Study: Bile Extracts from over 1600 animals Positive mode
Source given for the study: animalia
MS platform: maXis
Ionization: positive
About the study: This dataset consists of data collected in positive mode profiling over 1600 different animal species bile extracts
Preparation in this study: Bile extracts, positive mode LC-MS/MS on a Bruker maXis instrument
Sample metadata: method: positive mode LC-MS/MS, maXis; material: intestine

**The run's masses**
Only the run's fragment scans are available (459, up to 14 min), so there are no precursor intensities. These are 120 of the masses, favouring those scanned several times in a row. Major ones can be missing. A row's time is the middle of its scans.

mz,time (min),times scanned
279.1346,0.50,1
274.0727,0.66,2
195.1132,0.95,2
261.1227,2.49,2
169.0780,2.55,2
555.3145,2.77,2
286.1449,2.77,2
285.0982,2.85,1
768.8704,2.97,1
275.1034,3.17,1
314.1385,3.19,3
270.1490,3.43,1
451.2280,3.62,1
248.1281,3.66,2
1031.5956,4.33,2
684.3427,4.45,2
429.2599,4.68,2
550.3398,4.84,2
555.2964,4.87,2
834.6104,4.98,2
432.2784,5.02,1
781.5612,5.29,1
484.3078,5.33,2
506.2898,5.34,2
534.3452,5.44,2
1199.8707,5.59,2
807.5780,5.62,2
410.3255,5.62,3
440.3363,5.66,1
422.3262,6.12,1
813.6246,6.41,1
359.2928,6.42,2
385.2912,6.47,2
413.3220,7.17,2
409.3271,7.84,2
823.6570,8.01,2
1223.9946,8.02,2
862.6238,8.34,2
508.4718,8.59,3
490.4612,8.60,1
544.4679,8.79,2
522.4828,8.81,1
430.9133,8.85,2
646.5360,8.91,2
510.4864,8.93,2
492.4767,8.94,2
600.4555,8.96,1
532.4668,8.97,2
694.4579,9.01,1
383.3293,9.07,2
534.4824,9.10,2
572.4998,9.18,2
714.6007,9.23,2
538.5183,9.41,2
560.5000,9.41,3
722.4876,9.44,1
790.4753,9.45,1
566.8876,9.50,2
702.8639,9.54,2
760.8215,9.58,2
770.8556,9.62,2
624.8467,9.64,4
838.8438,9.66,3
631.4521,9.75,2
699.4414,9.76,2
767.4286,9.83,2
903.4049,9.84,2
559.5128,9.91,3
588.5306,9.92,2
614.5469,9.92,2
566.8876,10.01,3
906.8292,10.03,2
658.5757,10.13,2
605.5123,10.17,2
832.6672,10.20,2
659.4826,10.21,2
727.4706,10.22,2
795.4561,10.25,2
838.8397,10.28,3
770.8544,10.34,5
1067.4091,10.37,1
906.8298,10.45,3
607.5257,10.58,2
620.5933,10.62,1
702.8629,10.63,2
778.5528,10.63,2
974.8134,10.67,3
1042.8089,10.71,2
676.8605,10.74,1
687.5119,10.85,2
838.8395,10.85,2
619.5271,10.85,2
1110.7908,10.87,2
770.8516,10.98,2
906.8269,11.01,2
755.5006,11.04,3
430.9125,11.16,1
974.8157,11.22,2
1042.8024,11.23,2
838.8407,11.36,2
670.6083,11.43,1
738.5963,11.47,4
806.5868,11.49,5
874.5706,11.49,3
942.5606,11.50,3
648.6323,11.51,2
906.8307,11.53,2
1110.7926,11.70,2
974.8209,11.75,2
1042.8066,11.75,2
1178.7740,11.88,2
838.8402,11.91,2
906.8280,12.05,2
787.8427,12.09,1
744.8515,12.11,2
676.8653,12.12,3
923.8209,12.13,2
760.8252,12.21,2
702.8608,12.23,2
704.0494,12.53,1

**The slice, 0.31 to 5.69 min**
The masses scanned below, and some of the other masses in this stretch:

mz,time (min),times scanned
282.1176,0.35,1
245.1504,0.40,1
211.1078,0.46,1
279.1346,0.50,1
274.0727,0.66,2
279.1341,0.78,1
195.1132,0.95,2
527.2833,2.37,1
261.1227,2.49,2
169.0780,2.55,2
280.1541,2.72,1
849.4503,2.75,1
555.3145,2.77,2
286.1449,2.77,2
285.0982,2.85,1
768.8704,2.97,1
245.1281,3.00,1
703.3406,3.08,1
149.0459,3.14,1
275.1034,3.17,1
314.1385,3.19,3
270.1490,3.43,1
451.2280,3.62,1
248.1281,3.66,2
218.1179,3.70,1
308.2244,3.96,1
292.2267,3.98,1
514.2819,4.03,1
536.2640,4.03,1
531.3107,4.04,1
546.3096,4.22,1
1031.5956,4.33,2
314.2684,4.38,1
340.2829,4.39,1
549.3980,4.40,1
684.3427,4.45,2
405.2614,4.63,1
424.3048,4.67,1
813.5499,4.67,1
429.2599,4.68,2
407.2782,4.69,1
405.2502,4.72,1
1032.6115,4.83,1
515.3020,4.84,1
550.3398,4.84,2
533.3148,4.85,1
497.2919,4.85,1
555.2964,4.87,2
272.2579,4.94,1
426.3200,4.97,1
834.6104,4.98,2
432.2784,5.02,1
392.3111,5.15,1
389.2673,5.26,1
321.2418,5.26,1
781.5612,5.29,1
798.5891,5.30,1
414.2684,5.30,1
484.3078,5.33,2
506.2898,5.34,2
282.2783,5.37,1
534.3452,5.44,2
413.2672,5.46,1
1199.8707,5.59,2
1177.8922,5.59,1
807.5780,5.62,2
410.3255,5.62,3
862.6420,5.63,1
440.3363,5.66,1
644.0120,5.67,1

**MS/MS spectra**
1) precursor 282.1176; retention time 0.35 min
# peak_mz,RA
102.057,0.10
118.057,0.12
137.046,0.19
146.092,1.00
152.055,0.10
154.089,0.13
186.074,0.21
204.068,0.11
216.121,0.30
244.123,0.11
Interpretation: Small ions: 146.092 C5H12N3O2+. No confident formula. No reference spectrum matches.

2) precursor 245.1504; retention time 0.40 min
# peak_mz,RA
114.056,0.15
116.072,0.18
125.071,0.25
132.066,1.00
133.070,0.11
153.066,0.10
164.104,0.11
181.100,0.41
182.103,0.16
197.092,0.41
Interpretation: Small ions: 132.066 C5H10NO3+, 116.072 C5H10NO2+, 114.056 C5H8NO2+. No confident formula. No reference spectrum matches.

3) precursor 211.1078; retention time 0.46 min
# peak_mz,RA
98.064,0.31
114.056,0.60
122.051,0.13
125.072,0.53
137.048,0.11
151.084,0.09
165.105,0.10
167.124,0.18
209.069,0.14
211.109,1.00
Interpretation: Ion formula probably C10H15N2O3+.

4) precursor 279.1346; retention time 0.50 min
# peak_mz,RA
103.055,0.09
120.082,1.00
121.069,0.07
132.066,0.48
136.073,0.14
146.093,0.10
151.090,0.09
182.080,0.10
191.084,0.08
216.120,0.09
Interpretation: Ion formula probably C14H19N2O4+. This scan alone may not settle the call. Some main peaks are unassigned, so the spectrum may be mixed.

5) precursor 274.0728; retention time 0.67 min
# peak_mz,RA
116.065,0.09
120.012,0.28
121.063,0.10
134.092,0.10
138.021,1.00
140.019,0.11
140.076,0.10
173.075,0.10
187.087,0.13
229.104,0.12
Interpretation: No confident formula. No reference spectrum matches.

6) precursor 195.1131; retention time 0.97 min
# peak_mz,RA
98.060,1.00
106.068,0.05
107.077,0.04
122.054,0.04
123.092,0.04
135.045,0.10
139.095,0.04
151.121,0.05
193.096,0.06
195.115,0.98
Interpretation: The ion at 98.060 would be the monomer if this is a proton-bound dimer. Tentative formulas, best first: C10H15N2O2+, score 0.57. Top candidate: [M+H]+ of C10H14N2O2. Under C10H15N2O2+: fragment formulas: 135.045 C8H7O2+, 98.060 C5H8NO+. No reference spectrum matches.

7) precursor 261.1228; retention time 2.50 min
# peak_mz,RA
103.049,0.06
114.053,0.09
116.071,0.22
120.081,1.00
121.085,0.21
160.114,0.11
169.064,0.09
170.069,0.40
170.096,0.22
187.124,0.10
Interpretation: Tentatively cyclo(Phe-4-Hyp), O=C1C(Cc2ccccc2)N=C(O)C2CC(O)CN12 (C14H16N2O3, [M+H]+). Likely class: Carboxylic acids and derivatives.
Chance of each structure for C14H16N2O3 [M+H]+: cyclo(Phe-4-Hyp), O=C1C(Cc2ccccc2)N=C(O)C2CC(O)CN12, p=0.50 | cyclo(-L-Phe-D-6-Hyp), O=C1C(Cc2ccccc2)N=C(O)C2(O)CCCN12, p=0.12 | 3S-hydroxylcyclo(S-Pro-S-Phe), O=C1NC(Cc2ccccc2)C(=O)N2C(O)CCC12, p=0.07 | O=C1NC(Cc2ccccc2)C(=O)N2CCC(O)C12, p=0.04 | not listed, p=0.27
Fragment ions: 116.071 C5H10NO2+ | 120.081 C8H10N+ | 169.064 C12H9O+ (C2H8N2O2 lost) | 170.069 C7H10N2O3+• | 170.096 C12H12N+ (C2H5NO3 lost) | 187.124 C12H15N2+ (C2H2O3 lost)

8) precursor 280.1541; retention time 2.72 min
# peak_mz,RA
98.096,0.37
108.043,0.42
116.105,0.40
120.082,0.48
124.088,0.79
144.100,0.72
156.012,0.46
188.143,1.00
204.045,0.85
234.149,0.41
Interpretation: Ion formula probably C15H22NO4+.

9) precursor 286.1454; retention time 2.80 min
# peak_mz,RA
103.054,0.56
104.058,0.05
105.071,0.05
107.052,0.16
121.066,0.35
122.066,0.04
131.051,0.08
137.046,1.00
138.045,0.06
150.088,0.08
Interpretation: Ion formula probably C17H20NO3+. This scan alone may not settle the call.
Fragment ions: 103.054 C8H7+ | 105.071 C8H9+ | 137.046 C7H7NO2+•

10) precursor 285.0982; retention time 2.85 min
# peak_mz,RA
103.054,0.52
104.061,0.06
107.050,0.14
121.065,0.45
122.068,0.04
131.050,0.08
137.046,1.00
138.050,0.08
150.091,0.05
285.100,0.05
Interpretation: C14H13N4O3+; most likely C14H12N4O3 as [M+H]+. No structure assigned. Likely class: Carboxylic acids and derivatives.
Fragment ions: 103.054 C8H7+ | 107.050 C7H7O+ | 121.065 C8H9O+ | 131.050 C9H7O+ | 137.046 C5H5N4O+ | 285.100 precursor

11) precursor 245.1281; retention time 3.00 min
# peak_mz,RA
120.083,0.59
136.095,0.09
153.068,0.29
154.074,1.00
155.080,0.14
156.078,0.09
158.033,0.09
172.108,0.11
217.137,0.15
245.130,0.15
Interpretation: C14H17N2O2+; most likely C14H16N2O2 as [M+H]+. No structure assigned. Likely class: Carboxylic acids and derivatives.
Chance of each structure for C14H16N2O2 [M+H]+: cyclo(L-Phe-D-Pro), O=C1NC(Cc2ccccc2)C(=O)N2CCCC12, p=0.23 | not listed, p=0.77
Fragment ions: 154.074 C7H10N2O2+• | 155.080 C7H11N2O2+ (C7H6 lost) | 245.130 precursor

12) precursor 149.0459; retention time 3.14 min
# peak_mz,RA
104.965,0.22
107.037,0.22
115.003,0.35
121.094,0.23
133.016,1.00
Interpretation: Losses from the precursor: C2H2O to 107.037. No confident formula. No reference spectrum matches.

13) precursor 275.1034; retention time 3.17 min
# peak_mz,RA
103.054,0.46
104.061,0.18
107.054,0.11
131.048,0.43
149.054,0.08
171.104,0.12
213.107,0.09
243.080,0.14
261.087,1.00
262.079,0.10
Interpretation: Ion formula probably C14H15N2O4+. This scan alone may not settle the call.
Chance of each structure for C14H14N2O4 [M+H]+: CC1(C(=O)O)NC(C(=O)O)Cc2c1[nH]c1ccccc21, p=0.27 | O=C(O)CC1NC(C(=O)O)Cc2c1[nH]c1ccccc21 (in silico), p=0.03 | not listed, p=0.70
Fragment ions: 103.054 C8H7+ | 104.061 C8H8+• | 171.104 C12H13N+• | 261.087 C13H13N2O4+ (CH2 lost)

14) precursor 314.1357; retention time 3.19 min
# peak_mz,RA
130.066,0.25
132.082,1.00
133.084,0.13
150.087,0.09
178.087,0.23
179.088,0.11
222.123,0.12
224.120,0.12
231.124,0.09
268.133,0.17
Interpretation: Ion formula probably C18H20NO4+. This scan alone may not settle the call.
Fragment ions: 130.066 C9H8N+ | 132.082 C9H10N+ | 178.087 C10H12NO2+ | 224.120 C16H16O+• | 268.133 C17H18NO2+ (CH2O2 lost)

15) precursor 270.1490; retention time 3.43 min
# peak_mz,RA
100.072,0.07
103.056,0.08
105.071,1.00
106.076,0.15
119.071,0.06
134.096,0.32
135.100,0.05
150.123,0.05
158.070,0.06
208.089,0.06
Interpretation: C17H20NO2+; most likely C17H19NO2 as [M+H]+. No structure assigned.

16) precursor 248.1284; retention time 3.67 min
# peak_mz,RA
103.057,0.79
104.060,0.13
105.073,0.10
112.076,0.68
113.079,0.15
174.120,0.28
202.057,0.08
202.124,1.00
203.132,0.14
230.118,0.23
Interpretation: C14H18NO3+; most likely C14H17NO3 as [M+H]+. No structure assigned. Likely class: Carboxylic acids and derivatives.
Fragment ions: 112.076 C6H10NO+ | 202.124 C13H16NO+ (CH2O2 lost) | 230.118 C14H16NO2+ (H2O lost)

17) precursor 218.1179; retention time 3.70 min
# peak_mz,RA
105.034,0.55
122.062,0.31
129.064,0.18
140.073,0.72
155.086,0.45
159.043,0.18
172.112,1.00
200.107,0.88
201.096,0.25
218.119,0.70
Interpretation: The ion is C13H16NO2+.
Chance of each structure for C13H15NO2 [M+H]+: Securinine, O=C1C=C2C=CC3CC2(O1)C1CCCCN31, p=0.08 | O=C1C=C2C3C=CCC2(O1)C1CCCCN31, p=0.05 | O=C1C=C2C=CC3CC2C2(CCCCN32)O1, p=0.03 | not listed, p=0.84
Fragment ions: 105.034 C7H5O+ | 155.086 C12H11+ (CH5NO2 lost) | 159.043 C10H7O2+ (C3H9N lost) | 172.112 C12H14N+ (CH2O2 lost) | 200.107 C13H14NO+ (H2O lost) | 218.119 precursor

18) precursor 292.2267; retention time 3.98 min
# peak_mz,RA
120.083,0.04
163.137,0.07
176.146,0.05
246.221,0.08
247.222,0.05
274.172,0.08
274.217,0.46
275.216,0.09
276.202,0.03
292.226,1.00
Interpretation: C18H30NO2+; most likely C18H29NO2 as [M+H]+. No structure assigned. This scan alone may not settle the call.
Fragment ions: 163.137 C11H17N+• | 246.221 C17H28N+ (CH2O2 lost) | 274.217 C18H28NO+ (H2O lost) | 292.226 precursor

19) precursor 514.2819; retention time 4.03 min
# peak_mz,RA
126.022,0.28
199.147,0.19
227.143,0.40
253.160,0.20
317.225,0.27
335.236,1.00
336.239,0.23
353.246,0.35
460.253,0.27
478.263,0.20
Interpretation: Tentatively 7-oxo-taurodeoxycholate, CC(CCC(=O)NCCS(=O)(=O)O)C1CCC2C3C(=O)CC4CC(O)CCC4(C)C3CC(O)C12C (C26H43NO7S, [M+H]+). Likely class: Steroids and steroid derivatives.
Chance of each structure for C26H43NO7S [M+H]+: 7-oxo-taurodeoxycholate, CC(CCC(=O)NCCS(=O)(=O)O)C1CCC2C3C(=O)CC4CC(O)CCC4(C)C3CC(O)C12C, p=0.52 | not listed, p=0.48
Fragment ions: 126.022 C2H8NO3S+ | 199.147 C15H19+ | 227.143 C16H19O+ | 317.225 C24H29+ | 335.236 C24H31O+ | 353.246 C24H33O2+ | 460.253 C26H38NO4S+ (3 H2O lost) | 478.263 C26H40NO5S+ (2 H2O lost)

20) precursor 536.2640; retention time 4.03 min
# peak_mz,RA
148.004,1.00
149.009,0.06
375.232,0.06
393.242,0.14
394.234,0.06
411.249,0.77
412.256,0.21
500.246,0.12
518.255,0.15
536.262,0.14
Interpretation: Elutes with scan 19, and together they fit one molecule, C26H43NO7S, as [M+H]+ there and [M+Na]+ here. Without that clue: [M+Na]+ of C26H43NO7S; a weak lead is CC(CCC(=O)NCCS(=O)(=O)O)C1CCC2C3C(O)CC4CC(O)CCC4(C)C3CC(=O)C12C or something close to it. Likely class: Steroids and steroid derivatives.
Fragment ions: 148.004 C2H7NNaO3S+ | 411.249 C24H36NaO4+ | 412.256 C24H37NaO4+• | 518.255 C26H41NNaO6S+ (H2O lost) | 536.262 precursor

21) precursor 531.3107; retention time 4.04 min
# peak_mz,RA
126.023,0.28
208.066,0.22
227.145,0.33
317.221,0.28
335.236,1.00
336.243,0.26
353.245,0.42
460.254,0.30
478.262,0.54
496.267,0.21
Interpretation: Comes out with scan 19, and the two masses fit one molecule, C26H43NO7S, as [M+H]+ there and [M+NH4]+ here. That would make the ion C26H47N2O7S+.
Chance of each structure for C26H43NO7S [M+NH4]+: 7-oxo-taurodeoxycholate, CC(CCC(=O)NCCS(=O)(=O)O)C1CCC2C3C(=O)CC4CC(O)CCC4(C)C3CC(O)C12C, p=0.48 | not listed, p=0.52
Fragment ions: 126.023 C5H6N2S+• | 208.066 C10H12N2OS+• | 317.221 C19H29N2O2+ | 460.254 C26H38NO4S+ | 478.262 C26H40NO5S+ (2 H2O + NH3 lost)

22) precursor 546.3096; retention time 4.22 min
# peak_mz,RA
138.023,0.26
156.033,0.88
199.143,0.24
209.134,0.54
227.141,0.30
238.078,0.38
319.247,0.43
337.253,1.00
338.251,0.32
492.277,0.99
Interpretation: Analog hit: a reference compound | CC(CCC(=O)NC(CS(=O)(=O)O)C(=O)O)C1CCC2C3C(O)CC4CC(O)CCC4(C)C3CC(O)C12C | [M+H]+ | delta -13.9793 | +H2 -O. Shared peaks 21, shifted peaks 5. Likely C27H47NO8S, observed as [M+H]+. The scaffold is a hypothesis.
Fragment ions: 156.033 C3H10NO4S+ | 209.134 C16H17+ | 227.141 C16H19O+ | 238.078 C19H10+• | 337.253 C24H33O+ | 492.277 C27H42NO5S+ (3 H2O lost)

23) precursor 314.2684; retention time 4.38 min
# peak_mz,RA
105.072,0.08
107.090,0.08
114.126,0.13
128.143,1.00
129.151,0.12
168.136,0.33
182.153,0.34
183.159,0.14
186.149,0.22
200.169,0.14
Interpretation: C18H36NO3+; most likely C18H35NO3 as [M+H]+. No structure assigned.
Fragment ions: 128.143 C8H18N+ | 182.153 C11H20NO+ | 186.149 C10H20NO2+

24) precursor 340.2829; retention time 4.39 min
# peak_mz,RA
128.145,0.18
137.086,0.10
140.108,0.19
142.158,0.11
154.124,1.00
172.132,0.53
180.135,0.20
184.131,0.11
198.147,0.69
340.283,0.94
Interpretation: The ion is C20H38NO3+. This scan alone may not settle the call.

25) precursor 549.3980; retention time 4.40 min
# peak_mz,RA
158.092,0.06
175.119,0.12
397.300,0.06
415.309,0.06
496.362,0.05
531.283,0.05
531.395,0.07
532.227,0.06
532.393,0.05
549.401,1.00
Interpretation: [M+H]+ of C30H52N4O5; probably Arg-UDCA, CC(CCC(=O)NC(CCCNC(=N)N)C(=O)O)C1CCC2C3C(O)CC4CC(O)CCC4(C)C3CCC12C or a near isomer. This scan alone may not settle the call.
Chance of each structure for C30H52N4O5 [M+H]+: Arg-UDCA, CC(CCC(=O)NC(CCCNC(=N)N)C(=O)O)C1CCC2C3C(O)CC4CC(O)CCC4(C)C3CCC12C, p=0.36 | Arg-DCA, CC(CCC(=O)NC(CCCNC(=N)N)C(=O)O)C1CCC2C3CCC4CC(O)CCC4(C)C3CC(O)C12C, p=0.05 | not listed, p=0.59
Fragment ions: 158.092 C6H12N3O2+ | 175.119 C6H15N4O2+ | 397.300 C26H39NO2+• | 496.362 C26H48N4O5+• | 549.401 precursor

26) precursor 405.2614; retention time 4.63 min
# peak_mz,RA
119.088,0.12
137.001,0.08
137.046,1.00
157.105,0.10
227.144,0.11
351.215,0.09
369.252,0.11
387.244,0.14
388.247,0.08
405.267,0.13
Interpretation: Ion formula probably C24H37O5+. This scan alone may not settle the call.

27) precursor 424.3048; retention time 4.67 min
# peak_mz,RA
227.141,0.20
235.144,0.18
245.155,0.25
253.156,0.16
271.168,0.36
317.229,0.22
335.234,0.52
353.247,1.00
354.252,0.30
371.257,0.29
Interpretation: Tentatively 7-Ketodeoxycholic acid, CC(CCC(=O)O)C1CCC2C3C(=O)CC4CC(O)CCC4(C)C3CC(O)C12C (C24H38O5, [M+NH4]+). Likely class: Steroids and steroid derivatives.
Chance of each structure for C24H38O5 [M+NH4]+: 7-Ketodeoxycholic acid, CC(CCC(=O)O)C1CCC2C3C(=O)CC4CC(O)CCC4(C)C3CC(O)C12C, p=0.64 | not listed, p=0.36
Fragment ions: 227.141 C16H19O+ | 335.234 C24H31O+ | 353.247 C24H33O2+ | 371.257 C24H35O3+ (2 H2O + NH3 lost)

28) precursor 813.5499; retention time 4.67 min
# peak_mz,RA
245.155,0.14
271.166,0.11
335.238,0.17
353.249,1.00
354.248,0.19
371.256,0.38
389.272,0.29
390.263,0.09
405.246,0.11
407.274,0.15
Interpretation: Elutes with scan 27, and the two masses fit one molecule, C24H38O5, as [M+NH4]+ there and [2M+H]+ here. That would make the ion C48H77O10+.
Fragment ions: 245.155 C16H21O2+ | 335.238 C24H31O+ | 353.249 C24H33O2+ | 371.256 C24H35O3+ | 405.246 C20H37O8+ | 407.274 C31H35+

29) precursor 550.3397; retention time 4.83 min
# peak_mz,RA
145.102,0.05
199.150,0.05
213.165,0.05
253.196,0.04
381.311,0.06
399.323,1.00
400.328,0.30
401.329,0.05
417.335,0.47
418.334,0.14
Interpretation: The ion is C27H52NO8S+. This scan alone may not settle the call.

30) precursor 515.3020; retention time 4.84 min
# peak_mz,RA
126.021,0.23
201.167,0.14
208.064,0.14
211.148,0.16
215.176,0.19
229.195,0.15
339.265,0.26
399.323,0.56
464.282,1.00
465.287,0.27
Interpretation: The ion is C27H47O7S+. This scan alone may not settle the call.

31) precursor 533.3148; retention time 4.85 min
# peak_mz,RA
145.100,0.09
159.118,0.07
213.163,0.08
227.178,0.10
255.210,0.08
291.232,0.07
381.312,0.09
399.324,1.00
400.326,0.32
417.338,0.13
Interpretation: The ion is C27H49O8S+. Some main peaks are unassigned, so the spectrum may be mixed.

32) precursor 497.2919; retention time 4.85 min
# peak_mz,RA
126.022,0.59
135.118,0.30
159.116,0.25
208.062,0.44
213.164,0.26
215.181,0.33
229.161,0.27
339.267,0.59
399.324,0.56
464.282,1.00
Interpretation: C27H45O6S+; most likely C27H48O8S as [M+H-2H2O]+. No structure assigned. Likely class: Steroids and steroid derivatives. This scan alone may not settle the call.
Chance of each structure for C27H48O8S [M+H-2H2O]+: CC(COS(=O)(=O)O)C(O)CCC(C)C1CCC2C3C(O)CC4CC(O)CCC4(C)C3CC(O)C12C, p=0.04 | CC(CO)C(CCC(C)C1CCC2C3C(O)CC4CC(O)CCC4(C)C3CC(O)C12C)OS(=O)(=O)O (in silico), p=0.04 | 5b-Cyprinol sulfate, CC(CCCC(CO)COS(=O)(=O)O)C1CCC2C3C(O)CC4CC(O)CCC4(C)C3CC(O)C12C, p=0.03 | not listed, p=0.89
Fragment ions: 135.118 C10H15+ | 159.116 C12H15+ | 213.164 C16H21+ | 215.181 C16H23+ | 229.161 C13H25OS+ | 339.267 C24H35O+ | 399.324 C27H43O2+ (H2O4S lost)

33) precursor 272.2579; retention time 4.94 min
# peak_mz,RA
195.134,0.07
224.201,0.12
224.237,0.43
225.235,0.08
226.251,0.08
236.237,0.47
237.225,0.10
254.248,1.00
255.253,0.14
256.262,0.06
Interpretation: C16H34NO2+; most likely C16H33NO2 as [M+H]+. No structure assigned.
Fragment ions: 224.201 C14H26NO+ | 224.237 C15H30N+ (CH4O2 lost) | 236.237 C16H30N+ (2 H2O lost) | 254.248 C16H32NO+ (H2O lost)

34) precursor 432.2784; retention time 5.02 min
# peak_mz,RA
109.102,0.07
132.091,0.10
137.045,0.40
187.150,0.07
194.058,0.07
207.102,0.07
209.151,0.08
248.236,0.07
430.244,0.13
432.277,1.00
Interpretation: Small ions: 109.102 C8H13+. No confident formula. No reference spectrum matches.

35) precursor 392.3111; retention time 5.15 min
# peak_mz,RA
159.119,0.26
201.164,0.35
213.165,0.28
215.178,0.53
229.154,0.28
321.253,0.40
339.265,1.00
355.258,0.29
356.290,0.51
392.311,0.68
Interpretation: Losses from the precursor: 2 H2O to 356.290. No confident formula. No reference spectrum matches.

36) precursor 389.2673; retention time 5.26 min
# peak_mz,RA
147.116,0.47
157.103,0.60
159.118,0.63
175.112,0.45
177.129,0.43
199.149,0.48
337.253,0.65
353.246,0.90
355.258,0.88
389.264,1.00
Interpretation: Losses from the precursor: 2 H2O to 353.246. No confident formula. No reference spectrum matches.

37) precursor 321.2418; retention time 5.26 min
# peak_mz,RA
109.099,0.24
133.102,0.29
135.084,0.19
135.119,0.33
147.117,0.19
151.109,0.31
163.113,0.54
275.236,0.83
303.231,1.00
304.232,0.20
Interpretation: The ion is C20H33O3+. This scan alone may not settle the call.
Fragment ions: 133.102 C10H13+ | 147.117 C11H15+ | 163.113 C11H15O+ | 275.236 C19H31O+ (CH2O2 lost) | 303.231 C20H31O2+ (H2O lost)

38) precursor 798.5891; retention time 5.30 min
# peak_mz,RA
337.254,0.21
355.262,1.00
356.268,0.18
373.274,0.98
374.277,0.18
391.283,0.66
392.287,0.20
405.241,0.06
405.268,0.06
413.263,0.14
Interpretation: The ion is C48H80NO8+. This ion alone may not settle the call.
Fragment ions: 337.254 C24H33O+ | 355.262 C24H35O2+ | 373.274 C24H37O3+ | 391.283 C24H39O4+ | 405.241 C27H33O3+

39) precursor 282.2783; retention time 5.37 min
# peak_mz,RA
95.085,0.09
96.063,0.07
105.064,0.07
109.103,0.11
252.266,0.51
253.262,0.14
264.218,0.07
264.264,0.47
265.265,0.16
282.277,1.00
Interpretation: The ion is C18H36NO+.

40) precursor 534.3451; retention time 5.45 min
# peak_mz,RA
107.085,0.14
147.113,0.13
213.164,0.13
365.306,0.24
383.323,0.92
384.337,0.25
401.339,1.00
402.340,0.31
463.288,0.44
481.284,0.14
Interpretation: Ion formula probably C27H52NO7S+. Likely class: Steroids and steroid derivatives.
Fragment ions: 107.085 C8H11+ | 213.164 C16H21+ | 365.306 C23H41O3+ | 463.288 C27H43O4S+

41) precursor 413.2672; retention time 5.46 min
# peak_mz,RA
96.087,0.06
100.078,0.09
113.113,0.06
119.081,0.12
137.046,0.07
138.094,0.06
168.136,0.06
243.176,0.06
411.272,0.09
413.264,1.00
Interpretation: Ion formula probably C24H38NaO4+. This scan alone may not settle the call.

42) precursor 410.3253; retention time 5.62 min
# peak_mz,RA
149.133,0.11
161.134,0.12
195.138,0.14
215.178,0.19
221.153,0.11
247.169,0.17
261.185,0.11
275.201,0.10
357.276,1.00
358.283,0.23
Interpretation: [M+NH4]+ of C24H40O4; a weak lead is ChenoDeoxyCholic acid, CC(CCC(=O)O)C1CCC2C3C(O)CC4CC(O)CCC4(C)C3CCC12C or something close to it. Likely class: Steroids and steroid derivatives.
Fragment ions: 149.133 C11H17+ | 195.138 C12H19O2+ | 215.178 C16H23+ | 221.153 C14H21O2+ | 357.276 C24H37O2+ (2 H2O + NH3 lost)

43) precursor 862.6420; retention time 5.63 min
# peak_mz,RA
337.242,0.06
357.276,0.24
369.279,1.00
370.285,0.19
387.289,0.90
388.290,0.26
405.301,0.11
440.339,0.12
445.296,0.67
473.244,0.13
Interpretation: Ion formula probably C50H88NO10+. This ion alone may not settle the call.
Fragment ions: 357.276 C24H37O2+ | 369.279 C25H37O2+ | 370.285 C25H38O2+• | 387.289 C25H39O3+ | 405.301 C25H41O4+ | 440.339 C25H46NO5+ | 445.296 C27H41O5+

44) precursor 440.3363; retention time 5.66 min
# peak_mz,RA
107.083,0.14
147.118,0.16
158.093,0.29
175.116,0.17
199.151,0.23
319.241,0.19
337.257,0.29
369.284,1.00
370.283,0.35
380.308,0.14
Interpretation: The ion is C25H46NO5+.

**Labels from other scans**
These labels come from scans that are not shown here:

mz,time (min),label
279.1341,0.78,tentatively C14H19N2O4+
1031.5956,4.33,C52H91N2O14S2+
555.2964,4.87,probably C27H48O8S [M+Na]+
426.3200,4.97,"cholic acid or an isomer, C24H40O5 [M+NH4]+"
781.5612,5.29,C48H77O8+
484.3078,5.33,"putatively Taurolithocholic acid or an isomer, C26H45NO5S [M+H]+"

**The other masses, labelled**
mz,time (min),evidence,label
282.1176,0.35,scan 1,no label
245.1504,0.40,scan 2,no label
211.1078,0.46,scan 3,tentatively C10H15N2O3+
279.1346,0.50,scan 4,tentatively C14H19N2O4+ (the spectrum may be mixed)
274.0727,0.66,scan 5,no label
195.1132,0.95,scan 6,no label
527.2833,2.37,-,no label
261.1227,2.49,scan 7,"tentatively cyclo(Phe-4-Hyp), C14H16N2O3 [M+H]+"
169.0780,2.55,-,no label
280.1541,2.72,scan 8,tentatively C15H22NO4+
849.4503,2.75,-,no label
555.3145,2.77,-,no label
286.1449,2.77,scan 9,tentatively C17H20NO3+
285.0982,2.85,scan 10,probably C14H12N4O3 [M+H]+
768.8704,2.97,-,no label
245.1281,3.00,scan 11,probably C14H16N2O2 [M+H]+
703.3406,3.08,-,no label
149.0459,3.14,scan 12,no label
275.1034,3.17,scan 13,tentatively C14H15N2O4+
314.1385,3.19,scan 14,tentatively C18H20NO4+
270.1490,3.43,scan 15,probably C17H19NO2 [M+H]+
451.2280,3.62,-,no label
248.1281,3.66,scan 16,probably C14H17NO3 [M+H]+
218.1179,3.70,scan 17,C13H16NO2+
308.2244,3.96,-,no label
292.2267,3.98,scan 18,probably C18H29NO2 [M+H]+
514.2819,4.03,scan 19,"tentatively 7-oxo-taurodeoxycholate, C26H43NO7S [M+H]+"
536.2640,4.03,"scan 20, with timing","tentatively CC(CCC(=O)NCCS(=O)(=O)O)C1CCC2C3C(O)CC4CC(O)CCC4(C)C3CC(=O)C12C or an isomer, C26H43NO7S [M+Na]+, though it may just be [M+Na]+ of the molecule that gives 514.2819 (tentatively 7-oxo-taurodeoxycholate)"
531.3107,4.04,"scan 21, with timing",probably [M+NH4]+ of the molecule that gives 514.2819 (tentatively 7-oxo-taurodeoxycholate)
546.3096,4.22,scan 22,probably C27H47NO8S [M+H]+
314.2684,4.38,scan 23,probably C18H35NO3 [M+H]+
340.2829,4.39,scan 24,probably C20H38NO3+
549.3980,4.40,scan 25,"likely Arg-UDCA or an isomer, C30H52N4O5 [M+H]+"
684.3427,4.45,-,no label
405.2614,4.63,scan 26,tentatively C24H37O5+
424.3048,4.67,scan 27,"tentatively 7-Ketodeoxycholic acid, C24H38O5 [M+NH4]+"
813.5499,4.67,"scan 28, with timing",probably [2M+H]+ of the molecule that gives 424.3048 (tentatively 7-Ketodeoxycholic acid)
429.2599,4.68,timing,probably [M+Na]+ of the molecule that gives 424.3048 (tentatively 7-Ketodeoxycholic acid)
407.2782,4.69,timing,probably [M+H]+ of the molecule that gives 424.3048 (tentatively 7-Ketodeoxycholic acid)
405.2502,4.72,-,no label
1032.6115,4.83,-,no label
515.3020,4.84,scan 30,probably C27H47O7S+
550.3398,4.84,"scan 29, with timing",probably [M+NH4]+ of the molecule that gives 555.2964 (C27H48O8S)
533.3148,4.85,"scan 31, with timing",probably [M+H]+ of the molecule that gives 555.2964 (C27H48O8S)
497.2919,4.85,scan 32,probably C27H48O8S [M+H-2H2O]+
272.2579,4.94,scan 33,probably C16H33NO2 [M+H]+
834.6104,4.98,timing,probably [2M+NH4]+ of the molecule that gives 426.3200 (cholic acid or an isomer)
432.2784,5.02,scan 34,no label
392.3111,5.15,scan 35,no label
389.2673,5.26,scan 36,no label
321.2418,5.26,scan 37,probably C20H33O3+
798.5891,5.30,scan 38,probably C48H80NO8+
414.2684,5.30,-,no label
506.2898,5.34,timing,probably [M+Na]+ of the molecule that gives 484.3078 (putatively Taurolithocholic acid or an isomer)
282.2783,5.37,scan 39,probably C18H36NO+
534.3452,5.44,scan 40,tentatively C27H52NO7S+
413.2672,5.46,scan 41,tentatively C24H38NaO4+
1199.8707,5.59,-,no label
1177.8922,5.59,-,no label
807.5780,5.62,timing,probably [2M+Na]+ of the molecule that gives 410.3255 (tentatively ChenoDeoxyCholic acid or an isomer)
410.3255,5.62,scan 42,"tentatively ChenoDeoxyCholic acid or an isomer, C24H40O4 [M+NH4]+"
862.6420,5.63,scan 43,tentatively C50H88NO10+
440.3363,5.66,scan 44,probably C25H46NO5+
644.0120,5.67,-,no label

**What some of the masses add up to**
- At 4.03 min, 2 masses probably come from one molecule, tentatively 7-oxo-taurodeoxycholate (C26H43NO7S): 514.2819 [M+H]+ and 531.3107 [M+NH4]+.
- At 4.67 min, 4 masses probably come from one molecule, tentatively 7-Ketodeoxycholic acid (C24H38O5): 424.3048 [M+NH4]+, 407.2782 [M+H]+, 429.2599 [M+Na]+ and 813.5499 [2M+H]+.
- At 4.87 min, 3 masses probably come from one molecule, C27H48O8S: 555.2964 [M+Na]+, 533.3148 [M+H]+ and 550.3398 [M+NH4]+.
- At 4.97 min, 2 masses probably come from one molecule, cholic acid or an isomer (C24H40O5): 426.3200 [M+NH4]+ and 834.6104 [2M+NH4]+.
- At 5.33 min, 2 masses probably come from one molecule, putatively Taurolithocholic acid or an isomer (C26H45NO5S): 484.3078 [M+H]+ and 506.2898 [M+Na]+.
- At 5.62 min, 2 masses probably come from one molecule, tentatively ChenoDeoxyCholic acid or an isomer (C24H40O4): 410.3255 [M+NH4]+ and 807.5780 [2M+Na]+.